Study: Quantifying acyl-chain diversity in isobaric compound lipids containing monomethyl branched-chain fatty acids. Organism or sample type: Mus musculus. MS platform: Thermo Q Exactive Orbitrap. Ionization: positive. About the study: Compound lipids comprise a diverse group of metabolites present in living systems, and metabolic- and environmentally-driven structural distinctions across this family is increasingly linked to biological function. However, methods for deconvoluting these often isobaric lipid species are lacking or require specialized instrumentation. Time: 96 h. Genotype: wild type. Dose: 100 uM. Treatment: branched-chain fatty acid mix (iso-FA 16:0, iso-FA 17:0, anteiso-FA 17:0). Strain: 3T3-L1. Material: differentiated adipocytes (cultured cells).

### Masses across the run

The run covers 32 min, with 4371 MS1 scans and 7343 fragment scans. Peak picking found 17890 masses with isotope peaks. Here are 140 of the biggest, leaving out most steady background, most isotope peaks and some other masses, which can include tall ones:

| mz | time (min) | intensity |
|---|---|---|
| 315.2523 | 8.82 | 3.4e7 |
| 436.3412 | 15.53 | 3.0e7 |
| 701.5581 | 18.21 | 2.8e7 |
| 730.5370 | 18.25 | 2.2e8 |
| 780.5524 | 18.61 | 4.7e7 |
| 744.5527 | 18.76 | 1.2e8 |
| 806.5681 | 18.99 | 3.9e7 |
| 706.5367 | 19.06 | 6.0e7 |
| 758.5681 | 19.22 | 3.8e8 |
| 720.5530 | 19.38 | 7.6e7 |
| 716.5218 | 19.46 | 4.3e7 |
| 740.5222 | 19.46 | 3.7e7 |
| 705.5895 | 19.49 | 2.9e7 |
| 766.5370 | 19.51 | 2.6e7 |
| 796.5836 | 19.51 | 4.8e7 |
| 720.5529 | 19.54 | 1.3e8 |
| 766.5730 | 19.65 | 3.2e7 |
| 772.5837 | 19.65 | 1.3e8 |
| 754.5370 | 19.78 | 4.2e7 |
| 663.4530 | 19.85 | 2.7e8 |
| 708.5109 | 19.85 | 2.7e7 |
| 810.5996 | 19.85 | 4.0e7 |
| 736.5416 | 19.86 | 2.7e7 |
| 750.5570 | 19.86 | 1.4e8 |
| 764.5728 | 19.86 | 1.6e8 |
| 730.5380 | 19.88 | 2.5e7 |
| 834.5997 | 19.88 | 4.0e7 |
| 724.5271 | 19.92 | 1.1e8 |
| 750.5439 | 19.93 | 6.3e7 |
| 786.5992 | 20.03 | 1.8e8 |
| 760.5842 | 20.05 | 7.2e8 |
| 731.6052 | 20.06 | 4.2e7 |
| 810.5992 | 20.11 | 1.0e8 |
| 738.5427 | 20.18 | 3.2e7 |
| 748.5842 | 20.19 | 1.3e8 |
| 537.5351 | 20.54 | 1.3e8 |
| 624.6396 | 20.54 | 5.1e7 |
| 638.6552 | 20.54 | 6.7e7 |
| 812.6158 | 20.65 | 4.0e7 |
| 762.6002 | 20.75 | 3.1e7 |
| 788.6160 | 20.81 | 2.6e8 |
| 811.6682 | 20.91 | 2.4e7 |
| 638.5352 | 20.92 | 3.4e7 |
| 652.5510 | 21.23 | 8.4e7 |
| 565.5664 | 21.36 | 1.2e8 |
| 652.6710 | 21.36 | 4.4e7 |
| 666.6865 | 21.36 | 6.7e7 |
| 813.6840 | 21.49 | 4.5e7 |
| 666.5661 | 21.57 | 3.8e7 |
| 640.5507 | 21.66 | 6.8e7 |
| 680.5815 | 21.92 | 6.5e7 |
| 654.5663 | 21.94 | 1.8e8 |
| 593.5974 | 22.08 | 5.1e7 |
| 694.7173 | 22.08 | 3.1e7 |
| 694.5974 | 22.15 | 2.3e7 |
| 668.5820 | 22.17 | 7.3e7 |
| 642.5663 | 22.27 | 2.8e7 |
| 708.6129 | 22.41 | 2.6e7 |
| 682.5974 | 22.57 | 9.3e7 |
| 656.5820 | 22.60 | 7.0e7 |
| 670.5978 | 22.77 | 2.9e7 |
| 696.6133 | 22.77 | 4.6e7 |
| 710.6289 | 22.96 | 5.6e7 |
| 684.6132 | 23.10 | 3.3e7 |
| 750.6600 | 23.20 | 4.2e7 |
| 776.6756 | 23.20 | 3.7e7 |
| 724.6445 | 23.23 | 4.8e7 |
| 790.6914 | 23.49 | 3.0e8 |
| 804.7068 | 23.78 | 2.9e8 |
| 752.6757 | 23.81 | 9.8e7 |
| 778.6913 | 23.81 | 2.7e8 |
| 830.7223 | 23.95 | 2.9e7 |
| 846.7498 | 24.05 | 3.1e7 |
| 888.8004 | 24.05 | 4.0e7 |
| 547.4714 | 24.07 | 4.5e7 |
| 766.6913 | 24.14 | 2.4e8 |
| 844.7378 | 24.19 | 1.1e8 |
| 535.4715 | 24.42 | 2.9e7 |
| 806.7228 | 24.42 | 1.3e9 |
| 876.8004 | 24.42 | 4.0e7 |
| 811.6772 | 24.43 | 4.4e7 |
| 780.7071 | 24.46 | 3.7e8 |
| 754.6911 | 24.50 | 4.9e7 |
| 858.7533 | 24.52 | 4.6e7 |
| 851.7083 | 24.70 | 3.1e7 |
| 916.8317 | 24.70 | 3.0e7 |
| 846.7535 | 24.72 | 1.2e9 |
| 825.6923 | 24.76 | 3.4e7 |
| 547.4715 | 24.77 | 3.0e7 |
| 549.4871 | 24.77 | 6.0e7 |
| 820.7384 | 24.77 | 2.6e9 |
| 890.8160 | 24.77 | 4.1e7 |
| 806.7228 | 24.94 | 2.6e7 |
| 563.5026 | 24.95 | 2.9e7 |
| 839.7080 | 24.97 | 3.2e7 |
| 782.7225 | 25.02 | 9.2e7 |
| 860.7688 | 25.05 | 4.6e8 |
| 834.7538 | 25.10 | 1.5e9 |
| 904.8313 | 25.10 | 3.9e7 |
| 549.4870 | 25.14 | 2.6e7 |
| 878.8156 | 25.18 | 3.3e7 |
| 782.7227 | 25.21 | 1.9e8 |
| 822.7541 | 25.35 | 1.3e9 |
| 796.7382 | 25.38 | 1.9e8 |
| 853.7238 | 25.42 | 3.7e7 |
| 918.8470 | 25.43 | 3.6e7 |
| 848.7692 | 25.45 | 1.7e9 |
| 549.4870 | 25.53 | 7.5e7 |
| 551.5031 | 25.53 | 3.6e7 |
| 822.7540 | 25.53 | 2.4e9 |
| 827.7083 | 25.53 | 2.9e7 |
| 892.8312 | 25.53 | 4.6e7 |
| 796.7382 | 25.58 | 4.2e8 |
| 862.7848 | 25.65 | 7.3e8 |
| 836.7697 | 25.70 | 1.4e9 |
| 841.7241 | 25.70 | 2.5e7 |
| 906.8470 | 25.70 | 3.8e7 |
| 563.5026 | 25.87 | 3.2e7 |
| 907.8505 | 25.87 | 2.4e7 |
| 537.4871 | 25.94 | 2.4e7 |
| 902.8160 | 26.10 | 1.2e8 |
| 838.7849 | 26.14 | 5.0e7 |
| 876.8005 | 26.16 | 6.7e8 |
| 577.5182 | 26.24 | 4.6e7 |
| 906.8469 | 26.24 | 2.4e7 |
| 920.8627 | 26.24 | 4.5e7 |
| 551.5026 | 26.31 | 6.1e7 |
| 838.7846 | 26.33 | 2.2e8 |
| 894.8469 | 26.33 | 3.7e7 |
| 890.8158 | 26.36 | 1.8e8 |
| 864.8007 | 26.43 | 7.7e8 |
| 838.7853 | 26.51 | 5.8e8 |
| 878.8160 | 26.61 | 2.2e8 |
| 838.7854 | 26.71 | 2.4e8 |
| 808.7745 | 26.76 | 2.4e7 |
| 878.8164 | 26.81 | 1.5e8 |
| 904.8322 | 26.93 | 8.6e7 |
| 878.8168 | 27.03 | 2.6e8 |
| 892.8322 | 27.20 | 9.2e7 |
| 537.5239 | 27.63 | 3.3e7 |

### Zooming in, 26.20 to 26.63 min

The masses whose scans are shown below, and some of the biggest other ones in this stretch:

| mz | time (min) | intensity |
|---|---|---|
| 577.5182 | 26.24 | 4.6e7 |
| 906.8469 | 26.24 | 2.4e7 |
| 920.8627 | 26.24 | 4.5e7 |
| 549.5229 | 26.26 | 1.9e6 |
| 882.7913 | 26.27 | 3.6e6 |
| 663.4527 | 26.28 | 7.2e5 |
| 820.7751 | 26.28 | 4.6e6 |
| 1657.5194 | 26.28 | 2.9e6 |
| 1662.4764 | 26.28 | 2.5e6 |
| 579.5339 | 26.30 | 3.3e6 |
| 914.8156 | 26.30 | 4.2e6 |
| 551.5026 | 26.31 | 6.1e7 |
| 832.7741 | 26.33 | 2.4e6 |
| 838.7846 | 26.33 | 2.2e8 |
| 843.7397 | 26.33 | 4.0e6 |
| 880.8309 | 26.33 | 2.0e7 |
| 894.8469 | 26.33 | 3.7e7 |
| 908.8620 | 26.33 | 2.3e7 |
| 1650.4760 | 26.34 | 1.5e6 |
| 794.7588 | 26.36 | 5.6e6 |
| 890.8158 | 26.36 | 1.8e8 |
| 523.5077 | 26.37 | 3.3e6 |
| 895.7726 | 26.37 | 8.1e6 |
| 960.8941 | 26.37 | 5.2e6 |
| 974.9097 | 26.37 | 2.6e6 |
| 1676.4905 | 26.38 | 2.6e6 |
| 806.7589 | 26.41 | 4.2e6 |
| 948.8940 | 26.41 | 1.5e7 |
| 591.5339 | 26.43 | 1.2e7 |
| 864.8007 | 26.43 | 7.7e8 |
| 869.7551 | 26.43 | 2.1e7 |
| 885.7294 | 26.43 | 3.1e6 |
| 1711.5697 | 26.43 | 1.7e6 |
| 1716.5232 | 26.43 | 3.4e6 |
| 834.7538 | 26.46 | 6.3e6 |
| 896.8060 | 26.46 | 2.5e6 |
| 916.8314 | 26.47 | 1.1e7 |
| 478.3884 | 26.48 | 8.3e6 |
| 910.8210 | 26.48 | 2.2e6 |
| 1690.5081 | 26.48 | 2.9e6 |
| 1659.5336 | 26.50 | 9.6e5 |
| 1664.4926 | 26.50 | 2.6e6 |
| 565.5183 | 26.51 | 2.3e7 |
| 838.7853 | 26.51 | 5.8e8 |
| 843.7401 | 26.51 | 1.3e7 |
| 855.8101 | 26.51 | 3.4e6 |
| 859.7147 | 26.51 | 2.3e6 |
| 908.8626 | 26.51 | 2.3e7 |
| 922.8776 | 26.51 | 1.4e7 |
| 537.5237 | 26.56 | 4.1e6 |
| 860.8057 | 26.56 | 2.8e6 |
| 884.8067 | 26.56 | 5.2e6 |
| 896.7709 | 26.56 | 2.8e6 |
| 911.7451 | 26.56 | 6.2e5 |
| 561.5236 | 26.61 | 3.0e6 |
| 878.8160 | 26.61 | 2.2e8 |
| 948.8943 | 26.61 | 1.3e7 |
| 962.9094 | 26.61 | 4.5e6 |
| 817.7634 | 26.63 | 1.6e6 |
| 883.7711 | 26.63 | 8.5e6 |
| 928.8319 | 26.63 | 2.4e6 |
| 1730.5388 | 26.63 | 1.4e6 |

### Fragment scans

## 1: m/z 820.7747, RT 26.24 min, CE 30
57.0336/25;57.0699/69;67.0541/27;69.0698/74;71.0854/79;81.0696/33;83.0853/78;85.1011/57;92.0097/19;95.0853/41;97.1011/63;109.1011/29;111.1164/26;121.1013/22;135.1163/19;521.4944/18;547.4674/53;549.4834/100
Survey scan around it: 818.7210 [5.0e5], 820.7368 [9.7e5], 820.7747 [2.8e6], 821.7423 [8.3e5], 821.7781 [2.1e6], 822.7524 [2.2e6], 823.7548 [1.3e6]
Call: Tentative composition C52H102NO5+. Estimated probability 0.52.
Fragment ions: 57.0336: C3H5O+; 57.0699: C4H9+; 67.0541: C5H7+; 69.0698: C5H9+; 71.0854: C5H11+; 81.0696: C6H9+; 83.0853: C6H11+; 85.1011: C6H13+; 95.0853: C7H11+; 97.1011: C7H13+; 109.1011: C8H13+; 111.1164: C8H15+; 121.1013: C9H13+; 135.1163: C10H15+

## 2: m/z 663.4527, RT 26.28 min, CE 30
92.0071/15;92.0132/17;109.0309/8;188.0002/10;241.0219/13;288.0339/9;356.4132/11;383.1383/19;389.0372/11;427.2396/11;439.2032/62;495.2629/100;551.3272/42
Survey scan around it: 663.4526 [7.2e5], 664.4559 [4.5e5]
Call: Likely Tris(2,4-di-tert-butylphenyl)phosphate, CC(C)(C)c1ccc(OP(=O)(Oc2ccc(C(C)(C)C)cc2C(C)(C)C)Oc2ccc(C(C)(C)C)cc2C(C)(C)C)c(C(C)(C)C)c1 or a close isomer (C42H63O4P, [M+H]+). Estimated probability 0.79.
Possible structures for C42H63O4P [M+H]+ (probability): Tris(2,4-di-tert-butylphenyl)phosphate, CC(C)(C)c1ccc(OP(=O)(Oc2ccc(C(C)(C)C)cc2C(C)(C)C)Oc2ccc(C(C)(C)C)cc2C(C)(C)C)c(C(C)(C)C)c1 (0.41); tris(3,5-ditert-butylphenyl) phosphate, CC(C)(C)c1cc(OP(=O)(Oc2cc(C(C)(C)C)cc(C(C)(C)C)c2)Oc2cc(C(C)(C)C)cc(C(C)(C)C)c2)cc(C(C)(C)C)c1 (0.03); none of these (0.56)
Fragment ions: 427.2396: C26H36O3P+; 439.2032: C26H32O4P+; 495.2629: C30H40O4P+; 551.3272: C34H48O4P+

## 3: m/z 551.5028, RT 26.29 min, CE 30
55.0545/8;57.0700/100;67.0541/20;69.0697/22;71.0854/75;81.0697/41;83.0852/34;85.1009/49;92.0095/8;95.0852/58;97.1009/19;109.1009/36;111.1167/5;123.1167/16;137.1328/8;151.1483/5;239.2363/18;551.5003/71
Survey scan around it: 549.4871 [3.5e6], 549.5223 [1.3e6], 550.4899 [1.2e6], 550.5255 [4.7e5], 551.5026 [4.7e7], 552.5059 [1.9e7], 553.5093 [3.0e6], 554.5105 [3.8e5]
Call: The ion is C35H67O4+. Estimated probability 1.00.
Fragment ions: 55.0545: C4H7+; 57.0700: C4H9+; 67.0541: C5H7+; 69.0697: C5H9+; 71.0854: C5H11+; 81.0697: C6H9+; 83.0852: C6H11+; 85.1009: C6H13+; 95.0852: C7H11+; 97.1009: C7H13+; 109.1009: C8H13+; 111.1167: C8H15+; 123.1167: C9H15+; 137.1328: C10H17+; 151.1483: C11H19+; 239.2363: C16H31O+; 551.5003: precursor

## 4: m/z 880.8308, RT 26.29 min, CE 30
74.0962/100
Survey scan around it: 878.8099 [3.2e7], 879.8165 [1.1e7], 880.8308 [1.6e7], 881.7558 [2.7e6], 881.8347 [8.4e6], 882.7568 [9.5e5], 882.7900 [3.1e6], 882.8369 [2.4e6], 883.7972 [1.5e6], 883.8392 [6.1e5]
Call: Tentative composition C55H110NO6+. Estimated probability 0.82.

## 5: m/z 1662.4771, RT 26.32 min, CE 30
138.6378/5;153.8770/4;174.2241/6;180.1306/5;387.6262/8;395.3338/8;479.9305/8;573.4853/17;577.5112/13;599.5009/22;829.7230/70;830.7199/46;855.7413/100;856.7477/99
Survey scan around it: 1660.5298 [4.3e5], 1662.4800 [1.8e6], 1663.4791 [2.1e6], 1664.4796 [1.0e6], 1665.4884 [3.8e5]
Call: Tentative composition C106H197O12+. This ion alone may not settle the call. Some main peaks are unassigned, so the spectrum may be mixed.

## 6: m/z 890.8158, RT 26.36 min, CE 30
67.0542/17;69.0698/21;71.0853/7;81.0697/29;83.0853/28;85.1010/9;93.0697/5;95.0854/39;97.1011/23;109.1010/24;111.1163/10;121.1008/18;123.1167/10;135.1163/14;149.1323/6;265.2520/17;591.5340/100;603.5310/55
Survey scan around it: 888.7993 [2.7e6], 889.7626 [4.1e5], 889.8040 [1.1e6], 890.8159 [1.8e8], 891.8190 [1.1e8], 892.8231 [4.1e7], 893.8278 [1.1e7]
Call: Level 3: TG 53:2 | C56H104O6 | [M+NH4]+.
Fragment ions: 67.0542: C5H7+; 69.0698: C5H9+; 71.0853: C5H11+; 81.0697: C6H9+; 83.0853: C6H11+; 85.1010: C6H13+; 93.0697: C7H9+; 95.0854: C7H11+; 97.1011: C7H13+; 109.1010: C8H13+; 111.1163: C8H15+; 121.1008: C9H13+; 123.1167: C9H15+; 135.1163: C10H15+; 149.1323: C11H17+; 265.2520: C18H33O+; 591.5340: C38H71O4+; 603.5310: C39H71O4+

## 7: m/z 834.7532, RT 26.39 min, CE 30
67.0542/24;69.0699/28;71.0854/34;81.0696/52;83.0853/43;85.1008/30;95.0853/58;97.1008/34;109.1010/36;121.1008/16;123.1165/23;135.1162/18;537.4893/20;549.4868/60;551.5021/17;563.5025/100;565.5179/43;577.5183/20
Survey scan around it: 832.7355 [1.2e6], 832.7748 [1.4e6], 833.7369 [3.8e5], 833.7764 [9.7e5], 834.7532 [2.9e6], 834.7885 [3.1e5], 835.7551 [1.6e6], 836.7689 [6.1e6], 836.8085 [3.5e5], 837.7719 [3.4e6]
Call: Likely formula C52H96O6 ([M+NH4]+, ion C52H100NO6+). Estimated probability 0.99.
Fragment ions: 67.0542: C5H7+; 69.0699: C5H9+; 71.0854: C5H11+; 81.0696: C6H9+; 83.0853: C6H11+; 85.1008: C6H13+; 95.0853: C7H11+; 97.1008: C7H13+; 109.1010: C8H13+; 121.1008: C9H13+; 123.1165: C9H15+; 135.1162: C10H15+; 549.4868: C35H65O4+; 551.5021: C35H67O4+; 563.5025: C36H67O4+; 565.5179: C36H69O4+; 577.5183: C37H69O4+

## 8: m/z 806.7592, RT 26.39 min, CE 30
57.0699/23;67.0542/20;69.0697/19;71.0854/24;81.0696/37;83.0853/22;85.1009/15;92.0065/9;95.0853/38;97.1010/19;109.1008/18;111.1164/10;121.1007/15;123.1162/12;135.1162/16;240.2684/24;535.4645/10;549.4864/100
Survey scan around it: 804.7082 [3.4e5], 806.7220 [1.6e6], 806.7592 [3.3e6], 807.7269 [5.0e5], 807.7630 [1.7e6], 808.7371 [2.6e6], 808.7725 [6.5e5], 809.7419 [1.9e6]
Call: The ion is C51H100NO5+. Estimated probability 0.99. Class: Glycerolipids.
Fragment ions: 57.0699: C4H9+; 67.0542: C5H7+; 69.0697: C5H9+; 71.0854: C5H11+; 81.0696: C6H9+; 83.0853: C6H11+; 85.1009: C6H13+; 95.0853: C7H11+; 97.1010: C7H13+; 109.1008: C8H13+; 111.1164: C8H15+; 121.1007: C9H13+; 123.1162: C9H15+; 135.1162: C10H15+; 240.2684: C16H34N+; 549.4864: C35H65O4+

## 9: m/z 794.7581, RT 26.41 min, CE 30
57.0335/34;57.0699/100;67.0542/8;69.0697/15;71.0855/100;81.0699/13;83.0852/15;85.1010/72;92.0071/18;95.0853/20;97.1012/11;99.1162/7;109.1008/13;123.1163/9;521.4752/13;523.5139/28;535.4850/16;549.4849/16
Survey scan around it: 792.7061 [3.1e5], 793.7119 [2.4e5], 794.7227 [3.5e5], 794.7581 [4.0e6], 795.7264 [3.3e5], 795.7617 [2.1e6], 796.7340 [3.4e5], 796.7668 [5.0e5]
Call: Likely formula C50H96O5 ([M+NH4]+, ion C50H100NO5+). Estimated probability 0.99.
Fragment ions: 57.0335: C3H5O+; 57.0699: C4H9+; 67.0542: C5H7+; 69.0697: C5H9+; 71.0855: C5H11+; 81.0699: C6H9+; 83.0852: C6H11+; 85.1010: C6H13+; 95.0853: C7H11+; 97.1012: C7H13+; 99.1162: C7H15+; 109.1008: C8H13+; 123.1163: C9H15+

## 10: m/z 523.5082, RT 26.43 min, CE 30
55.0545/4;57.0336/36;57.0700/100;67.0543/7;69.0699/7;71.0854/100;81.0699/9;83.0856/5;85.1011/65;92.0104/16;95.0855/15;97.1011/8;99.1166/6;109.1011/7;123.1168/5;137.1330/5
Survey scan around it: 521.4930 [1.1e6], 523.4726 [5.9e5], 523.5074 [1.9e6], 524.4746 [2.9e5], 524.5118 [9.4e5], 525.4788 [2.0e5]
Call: Tentative composition C34H67O3+. Estimated probability 0.62.
Fragment ions: 55.0545: C4H7+; 57.0336: C3H5O+; 57.0700: C4H9+; 67.0543: C5H7+; 69.0699: C5H9+; 71.0854: C5H11+; 81.0699: C6H9+; 83.0856: C6H11+; 85.1011: C6H13+; 95.0855: C7H11+; 97.1011: C7H13+; 99.1166: C7H15+; 109.1011: C8H13+; 123.1168: C9H15+; 137.1330: C10H17+

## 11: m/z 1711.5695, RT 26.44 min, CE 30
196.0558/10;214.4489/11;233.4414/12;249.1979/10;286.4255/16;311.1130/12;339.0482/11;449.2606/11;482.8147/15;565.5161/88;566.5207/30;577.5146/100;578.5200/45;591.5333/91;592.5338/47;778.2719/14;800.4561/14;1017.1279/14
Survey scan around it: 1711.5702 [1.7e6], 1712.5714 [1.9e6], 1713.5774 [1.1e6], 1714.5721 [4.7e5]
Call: Tentative composition C108H208NO12+. This ion alone may not settle the call. Some main peaks are unassigned, so the spectrum may be mixed.

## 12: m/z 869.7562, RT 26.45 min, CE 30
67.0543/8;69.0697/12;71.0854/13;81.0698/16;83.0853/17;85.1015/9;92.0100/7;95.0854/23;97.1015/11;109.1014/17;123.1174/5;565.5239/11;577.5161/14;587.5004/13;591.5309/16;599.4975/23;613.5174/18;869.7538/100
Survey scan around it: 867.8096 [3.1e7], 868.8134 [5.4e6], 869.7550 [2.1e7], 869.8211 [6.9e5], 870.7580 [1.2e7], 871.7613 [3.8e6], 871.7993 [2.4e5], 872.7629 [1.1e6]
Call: Likely formula C54H102O6 ([M+Na]+, ion C54H102NaO6+). Estimated probability 0.91. Class: Glycerolipids.
Fragment ions: 67.0543: C5H7+; 69.0697: C5H9+; 71.0854: C5H11+; 81.0698: C6H9+; 83.0853: C6H11+; 85.1015: C6H13+; 95.0854: C7H11+; 97.1015: C7H13+; 109.1014: C8H13+; 123.1174: C9H15+; 591.5309: C36H72NaO4+; 599.4975: C37H68NaO4+; 869.7538: precursor

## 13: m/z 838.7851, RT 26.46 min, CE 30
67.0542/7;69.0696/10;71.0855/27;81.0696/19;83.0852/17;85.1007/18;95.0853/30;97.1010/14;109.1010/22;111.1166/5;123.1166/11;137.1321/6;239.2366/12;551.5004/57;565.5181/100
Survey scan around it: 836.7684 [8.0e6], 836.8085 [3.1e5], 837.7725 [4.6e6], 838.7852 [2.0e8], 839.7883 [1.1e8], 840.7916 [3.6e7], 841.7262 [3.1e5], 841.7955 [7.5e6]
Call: triacylglycerol; TG 49:0; C52H100O6; [M+NH4]+. Sum composition; the individual chains are not resolved.
Fragment ions: 67.0542: C5H7+; 69.0696: C5H9+; 71.0855: C5H11+; 81.0696: C6H9+; 83.0852: C6H11+; 85.1007: C6H13+; 95.0853: C7H11+; 97.1010: C7H13+; 109.1010: C8H13+; 111.1166: C8H15+; 123.1166: C9H15+; 137.1321: C10H17+; 239.2366: C16H31O+; 551.5004: C35H67O4+; 565.5181: C36H69O4+

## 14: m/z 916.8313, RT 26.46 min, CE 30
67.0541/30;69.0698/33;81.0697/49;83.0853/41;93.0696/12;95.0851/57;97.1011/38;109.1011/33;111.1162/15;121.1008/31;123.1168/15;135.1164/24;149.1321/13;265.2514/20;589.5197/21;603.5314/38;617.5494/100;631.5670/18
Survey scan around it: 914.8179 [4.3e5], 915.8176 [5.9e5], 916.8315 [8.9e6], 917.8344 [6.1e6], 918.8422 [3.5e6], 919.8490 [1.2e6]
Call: Tentative composition C58H110NO6+.
Fragment ions: 67.0541: C5H7+; 69.0698: C5H9+; 81.0697: C6H9+; 83.0853: C6H11+; 93.0696: C7H9+; 95.0851: C7H11+; 97.1011: C7H13+; 109.1011: C8H13+; 111.1162: C8H15+; 121.1008: C9H13+; 123.1168: C9H15+; 135.1164: C10H15+; 149.1321: C11H17+; 265.2514: C18H33O+; 589.5197: C38H69O4+; 603.5314: C39H71O4+; 617.5494: C40H73O4+

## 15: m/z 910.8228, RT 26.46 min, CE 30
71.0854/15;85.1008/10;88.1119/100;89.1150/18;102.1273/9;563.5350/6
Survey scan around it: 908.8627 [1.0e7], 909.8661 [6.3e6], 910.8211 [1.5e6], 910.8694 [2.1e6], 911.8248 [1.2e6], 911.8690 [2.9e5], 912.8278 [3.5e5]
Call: By mass alone: 102.1273 C6H16N+, 88.1119 C5H14N+, 85.1008 C6H13+, 71.0854 C5H11+. Formula: undetermined. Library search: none. The spectrum may be mixed.

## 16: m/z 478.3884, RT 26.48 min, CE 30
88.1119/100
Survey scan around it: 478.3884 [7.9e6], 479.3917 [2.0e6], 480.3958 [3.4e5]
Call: Tentative composition C29H52NO4+. A better scan would help confirm this. Estimated probability 0.79.
Fragment ions: 88.1119: C5H14N+

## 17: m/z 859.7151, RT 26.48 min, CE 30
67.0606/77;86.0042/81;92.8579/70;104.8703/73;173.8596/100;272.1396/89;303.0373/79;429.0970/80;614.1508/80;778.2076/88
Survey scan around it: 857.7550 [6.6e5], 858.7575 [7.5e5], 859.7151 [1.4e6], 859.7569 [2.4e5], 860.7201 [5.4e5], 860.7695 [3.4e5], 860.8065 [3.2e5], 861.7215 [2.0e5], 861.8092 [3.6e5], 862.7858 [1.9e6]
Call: Elutes with scan 13, and the two masses fit one molecule, C52H100O6, as [M+NH4]+ there and [M+K]+ here. So this ion is probably C52H100KO6+.

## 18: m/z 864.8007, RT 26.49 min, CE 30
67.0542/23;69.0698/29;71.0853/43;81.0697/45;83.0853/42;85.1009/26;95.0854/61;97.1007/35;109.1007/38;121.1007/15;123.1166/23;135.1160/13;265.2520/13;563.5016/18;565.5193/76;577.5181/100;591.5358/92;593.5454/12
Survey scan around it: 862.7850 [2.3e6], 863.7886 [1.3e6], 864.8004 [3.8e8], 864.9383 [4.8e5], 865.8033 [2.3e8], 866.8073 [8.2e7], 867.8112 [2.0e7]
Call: Comes out with scan 12, and the two masses fit one molecule, C54H102O6, as [M+Na]+ there and [M+NH4]+ here. [M+NH4]+ of TG 51:1, C54H102O6 (rule-based lipid annotation). Only the total of carbons and double bonds is known.
Fragment ions: 67.0542: C5H7+; 69.0698: C5H9+; 71.0853: C5H11+; 81.0697: C6H9+; 83.0853: C6H11+; 85.1009: C6H13+; 95.0854: C7H11+; 97.1007: C7H13+; 109.1007: C8H13+; 121.1007: C9H13+; 123.1166: C9H15+; 135.1160: C10H15+; 265.2520: C18H33O+; 563.5016: C36H67O4+; 565.5193: C36H69O4+; 577.5181: C37H69O4+

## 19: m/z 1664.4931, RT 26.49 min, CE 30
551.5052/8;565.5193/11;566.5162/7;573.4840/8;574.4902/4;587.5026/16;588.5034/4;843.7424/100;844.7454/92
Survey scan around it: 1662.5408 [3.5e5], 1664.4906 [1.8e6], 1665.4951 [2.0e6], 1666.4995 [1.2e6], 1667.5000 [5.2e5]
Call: Elutes with scan 13, and together they fit one molecule, C52H100O6, as [M+NH4]+ there and [2M+Na]+ here. That would make the ion C104H200NaO12+.

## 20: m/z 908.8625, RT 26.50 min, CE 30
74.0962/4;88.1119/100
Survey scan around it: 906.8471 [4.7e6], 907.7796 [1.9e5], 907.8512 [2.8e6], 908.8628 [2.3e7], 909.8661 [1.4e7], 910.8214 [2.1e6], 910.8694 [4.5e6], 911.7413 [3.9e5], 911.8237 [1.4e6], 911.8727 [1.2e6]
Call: The ion is C57H114NO6+. Estimated probability 0.97.

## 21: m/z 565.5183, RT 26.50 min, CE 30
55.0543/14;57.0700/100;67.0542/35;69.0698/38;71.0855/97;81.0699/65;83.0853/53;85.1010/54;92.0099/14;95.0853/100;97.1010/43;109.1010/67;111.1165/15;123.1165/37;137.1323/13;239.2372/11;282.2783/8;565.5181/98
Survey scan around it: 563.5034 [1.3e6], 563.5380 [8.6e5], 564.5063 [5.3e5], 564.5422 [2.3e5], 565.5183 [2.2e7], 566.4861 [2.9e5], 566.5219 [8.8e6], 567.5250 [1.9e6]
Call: Comes out with scan 13, which has this ion among its fragments, so it may be a piece broken off in the ion source. Going by this scan only: The ion is C36H69O4+. Estimated probability 0.93.
Fragment ions: 55.0543: C4H7+; 57.0700: C4H9+; 67.0542: C5H7+; 69.0698: C5H9+; 71.0855: C5H11+; 81.0699: C6H9+; 83.0853: C6H11+; 85.1010: C6H13+; 95.0853: C7H11+; 97.1010: C7H13+; 109.1010: C8H13+; 111.1165: C8H15+; 123.1165: C9H15+; 137.1323: C10H17+; 239.2372: C16H31O+; 565.5181: precursor

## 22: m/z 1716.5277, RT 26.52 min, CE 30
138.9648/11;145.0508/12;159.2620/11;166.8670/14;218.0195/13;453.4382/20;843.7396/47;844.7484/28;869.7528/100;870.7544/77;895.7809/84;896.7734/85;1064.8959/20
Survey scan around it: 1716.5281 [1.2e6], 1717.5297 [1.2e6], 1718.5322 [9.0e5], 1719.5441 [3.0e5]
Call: Comes out with scan 18, and together they fit one molecule, C54H102O6, as [M+NH4]+ there and [2M+Na]+ here. So this ion is probably C108H204NaO12+.

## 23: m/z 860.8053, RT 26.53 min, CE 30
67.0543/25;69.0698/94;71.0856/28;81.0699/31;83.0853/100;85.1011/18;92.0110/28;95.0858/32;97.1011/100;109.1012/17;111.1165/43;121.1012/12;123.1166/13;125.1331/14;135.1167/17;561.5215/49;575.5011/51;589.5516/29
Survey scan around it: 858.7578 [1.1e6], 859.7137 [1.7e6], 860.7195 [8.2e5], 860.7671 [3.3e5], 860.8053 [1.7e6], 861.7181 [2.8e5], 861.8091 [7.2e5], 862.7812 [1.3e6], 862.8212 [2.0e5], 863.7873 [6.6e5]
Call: Likely formula C55H102O5 ([M+NH4]+, ion C55H106NO5+). Estimated probability 0.88.
Fragment ions: 67.0543: C5H7+; 69.0698: C5H9+; 71.0856: C5H11+; 81.0699: C6H9+; 83.0853: C6H11+; 85.1011: C6H13+; 95.0858: C7H11+; 97.1011: C7H13+; 109.1012: C8H13+; 111.1165: C8H15+; 121.1012: C9H13+; 123.1166: C9H15+; 125.1331: C9H17+; 135.1167: C10H15+; 561.5215: C37H69O3+; 575.5011: C37H67O4+

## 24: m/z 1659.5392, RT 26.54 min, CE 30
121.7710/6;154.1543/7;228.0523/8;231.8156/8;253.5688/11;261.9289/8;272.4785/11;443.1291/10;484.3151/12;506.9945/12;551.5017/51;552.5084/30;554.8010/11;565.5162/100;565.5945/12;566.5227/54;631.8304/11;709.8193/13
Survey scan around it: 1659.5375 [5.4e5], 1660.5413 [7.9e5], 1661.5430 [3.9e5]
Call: Comes out with scan 13, and the two masses fit one molecule, C52H100O6, as [M+NH4]+ there and [2M+NH4]+ here. The ion is then C104H204NO12+.

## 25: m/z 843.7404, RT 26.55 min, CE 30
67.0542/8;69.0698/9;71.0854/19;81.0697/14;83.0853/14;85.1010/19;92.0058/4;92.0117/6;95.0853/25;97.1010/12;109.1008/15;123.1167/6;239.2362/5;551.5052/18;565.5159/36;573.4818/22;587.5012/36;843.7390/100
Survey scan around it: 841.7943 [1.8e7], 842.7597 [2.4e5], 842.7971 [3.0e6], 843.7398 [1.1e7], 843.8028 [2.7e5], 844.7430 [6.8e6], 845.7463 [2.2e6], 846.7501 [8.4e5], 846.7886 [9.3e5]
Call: Elutes with scan 13, and together they fit one molecule, C52H100O6, as [M+NH4]+ there and [M+Na]+ here. So this ion is probably C52H100NaO6+.
Fragment ions: 67.0542: C5H7+; 69.0698: C5H9+; 71.0854: C5H11+; 81.0697: C6H9+; 83.0853: C6H11+; 85.1010: C6H13+; 95.0853: C7H11+; 97.1010: C7H13+; 109.1008: C8H13+; 123.1167: C9H15+; 239.2362: C16H31O+; 587.5012: C36H68NaO4+; 843.7390: precursor

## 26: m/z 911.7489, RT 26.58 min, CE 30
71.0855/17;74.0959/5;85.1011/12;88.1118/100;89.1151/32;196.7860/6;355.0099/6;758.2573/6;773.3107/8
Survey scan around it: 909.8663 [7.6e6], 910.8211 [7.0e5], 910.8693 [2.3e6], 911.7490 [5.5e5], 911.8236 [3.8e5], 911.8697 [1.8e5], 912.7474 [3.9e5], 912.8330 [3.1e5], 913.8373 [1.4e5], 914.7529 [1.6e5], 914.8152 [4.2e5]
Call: Tentative composition C56H104KO6+. This ion alone may not settle the call. Some main peaks are unassigned, so the spectrum may be mixed. The spectrum may be mixed.

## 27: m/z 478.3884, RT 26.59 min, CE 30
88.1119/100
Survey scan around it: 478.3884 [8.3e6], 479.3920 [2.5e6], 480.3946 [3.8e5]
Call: Tentative composition C29H52NO4+. Estimated probability 0.71.
Fragment ions: 88.1119: C5H14N+

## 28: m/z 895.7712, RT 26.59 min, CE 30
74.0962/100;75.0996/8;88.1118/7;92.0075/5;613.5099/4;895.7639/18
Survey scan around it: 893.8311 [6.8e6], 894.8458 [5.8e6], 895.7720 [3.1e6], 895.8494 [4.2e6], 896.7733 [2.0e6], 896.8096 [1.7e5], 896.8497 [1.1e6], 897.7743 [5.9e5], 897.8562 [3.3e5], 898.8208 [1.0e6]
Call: This mass peaks at the same time as that of scan 6, and together they fit one molecule, C56H104O6, as [M+NH4]+ there and [M+Na]+ here. The ion is then C56H104NaO6+.

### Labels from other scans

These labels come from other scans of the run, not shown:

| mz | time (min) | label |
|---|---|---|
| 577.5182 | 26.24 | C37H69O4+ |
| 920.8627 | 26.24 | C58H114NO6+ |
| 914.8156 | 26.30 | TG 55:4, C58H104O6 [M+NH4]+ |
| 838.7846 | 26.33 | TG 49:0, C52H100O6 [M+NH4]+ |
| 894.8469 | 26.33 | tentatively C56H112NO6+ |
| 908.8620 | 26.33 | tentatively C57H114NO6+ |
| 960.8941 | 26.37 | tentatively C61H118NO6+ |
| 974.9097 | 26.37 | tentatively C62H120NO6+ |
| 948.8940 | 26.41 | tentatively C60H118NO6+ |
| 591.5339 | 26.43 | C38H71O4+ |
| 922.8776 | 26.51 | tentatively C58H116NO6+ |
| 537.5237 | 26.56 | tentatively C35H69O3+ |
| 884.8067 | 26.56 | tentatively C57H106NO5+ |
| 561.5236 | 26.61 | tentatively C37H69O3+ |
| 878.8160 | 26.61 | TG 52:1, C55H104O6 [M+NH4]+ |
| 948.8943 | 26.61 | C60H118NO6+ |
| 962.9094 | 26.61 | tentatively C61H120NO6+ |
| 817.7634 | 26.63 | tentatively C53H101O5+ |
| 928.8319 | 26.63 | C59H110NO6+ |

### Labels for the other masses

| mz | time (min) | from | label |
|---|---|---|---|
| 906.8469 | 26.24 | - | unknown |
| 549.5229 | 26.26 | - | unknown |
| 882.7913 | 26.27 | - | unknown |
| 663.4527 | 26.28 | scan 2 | likely Tris(2,4-di-tert-butylphenyl)phosphate or an isomer, C42H63O4P [M+H]+, usually a lab contaminant |
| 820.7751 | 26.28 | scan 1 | tentatively C52H102NO5+ |
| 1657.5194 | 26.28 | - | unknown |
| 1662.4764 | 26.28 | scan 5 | tentatively C106H197O12+ (the spectrum may be mixed) |
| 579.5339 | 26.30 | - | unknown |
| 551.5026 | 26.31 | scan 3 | C35H67O4+ |
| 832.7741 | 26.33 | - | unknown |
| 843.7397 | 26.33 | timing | probably [M+Na]+ of the molecule that gives 838.7846 (TG 49:0) |
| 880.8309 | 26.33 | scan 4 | tentatively C55H110NO6+ |
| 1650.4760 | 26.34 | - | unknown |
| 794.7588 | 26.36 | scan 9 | probably C50H96O5 [M+NH4]+ |
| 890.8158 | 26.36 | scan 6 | TG 53:2, C56H104O6 [M+NH4]+ |
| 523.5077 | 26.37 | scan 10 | tentatively C34H67O3+ |
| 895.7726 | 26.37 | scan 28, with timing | probably [M+Na]+ of the molecule that gives 890.8158 (TG 53:2) |
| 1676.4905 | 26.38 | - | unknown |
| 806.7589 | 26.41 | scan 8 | C51H100NO5+ |
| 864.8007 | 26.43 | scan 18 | TG 51:1, C54H102O6 [M+NH4]+ |
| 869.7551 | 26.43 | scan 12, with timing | probably [M+Na]+ of the molecule that gives 864.8007 (TG 51:1) |
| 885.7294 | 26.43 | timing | probably [M+K]+ of the molecule that gives 864.8007 (TG 51:1) |
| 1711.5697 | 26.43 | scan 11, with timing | probably [2M+NH4]+ of the molecule that gives 864.8007 (TG 51:1) |
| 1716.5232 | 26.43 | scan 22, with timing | probably [2M+Na]+ of the molecule that gives 864.8007 (TG 51:1) |
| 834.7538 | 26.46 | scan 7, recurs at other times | probably C52H96O6 [M+NH4]+ (perhaps background, or a peak's tail) |
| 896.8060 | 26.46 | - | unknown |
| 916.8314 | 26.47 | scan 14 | tentatively C58H110NO6+ |
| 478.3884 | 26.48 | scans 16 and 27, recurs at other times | tentatively C29H52NO4+ (perhaps background, or a peak's tail) |
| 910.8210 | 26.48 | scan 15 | unknown |
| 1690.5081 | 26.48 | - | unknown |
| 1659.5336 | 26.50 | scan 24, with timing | probably [2M+NH4]+ of the molecule that gives 838.7853 (TG 49:0) |
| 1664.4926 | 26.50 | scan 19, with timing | probably [2M+Na]+ of the molecule that gives 838.7853 (TG 49:0) |
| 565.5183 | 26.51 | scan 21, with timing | C36H69O4+, probably an in-source fragment of the molecule that gives 838.7853 (TG 49:0) |
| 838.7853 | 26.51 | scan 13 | TG 49:0, C52H100O6 [M+NH4]+ |
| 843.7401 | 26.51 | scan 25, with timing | probably [M+Na]+ of the molecule that gives 838.7853 (TG 49:0) |
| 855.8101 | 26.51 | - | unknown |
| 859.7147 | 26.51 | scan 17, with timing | probably [M+K]+ of the molecule that gives 838.7853 (TG 49:0) |
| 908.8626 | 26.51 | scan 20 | C57H114NO6+ |
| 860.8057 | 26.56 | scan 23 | probably C55H102O5 [M+NH4]+ |
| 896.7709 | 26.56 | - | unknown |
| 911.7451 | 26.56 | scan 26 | tentatively C56H104KO6+ (the spectrum may be mixed) |
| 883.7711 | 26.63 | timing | probably [M+Na]+ of the molecule that gives 878.8160 (TG 52:1) |
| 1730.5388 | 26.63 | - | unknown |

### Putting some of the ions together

- At 26.33 min, 2 masses probably come from one molecule, TG 49:0 (C52H100O6): 838.7846 [M+NH4]+ and 843.7397 [M+Na]+.
- At 26.36 min, 2 masses probably come from one molecule, TG 53:2 (C56H104O6): 890.8158 [M+NH4]+ and 895.7726 [M+Na]+.
- At 26.43 min, 5 masses probably come from one molecule, TG 51:1 (C54H102O6): 864.8007 [M+NH4]+, 869.7551 [M+Na]+, 885.7294 [M+K]+, 1716.5232 [2M+Na]+ and 1711.5697 [2M+NH4]+.
- At 26.51 min, 6 masses probably come from one molecule, TG 49:0 (C52H100O6): 838.7853 [M+NH4]+, 843.7401 [M+Na]+, 859.7147 [M+K]+, 1664.4926 [2M+Na]+, 1659.5336 [2M+NH4]+ and 565.5183 fragment.
- At 26.61 min, 2 masses probably come from one molecule, TG 52:1 (C55H104O6): 878.8160 [M+NH4]+ and 883.7711 [M+Na]+.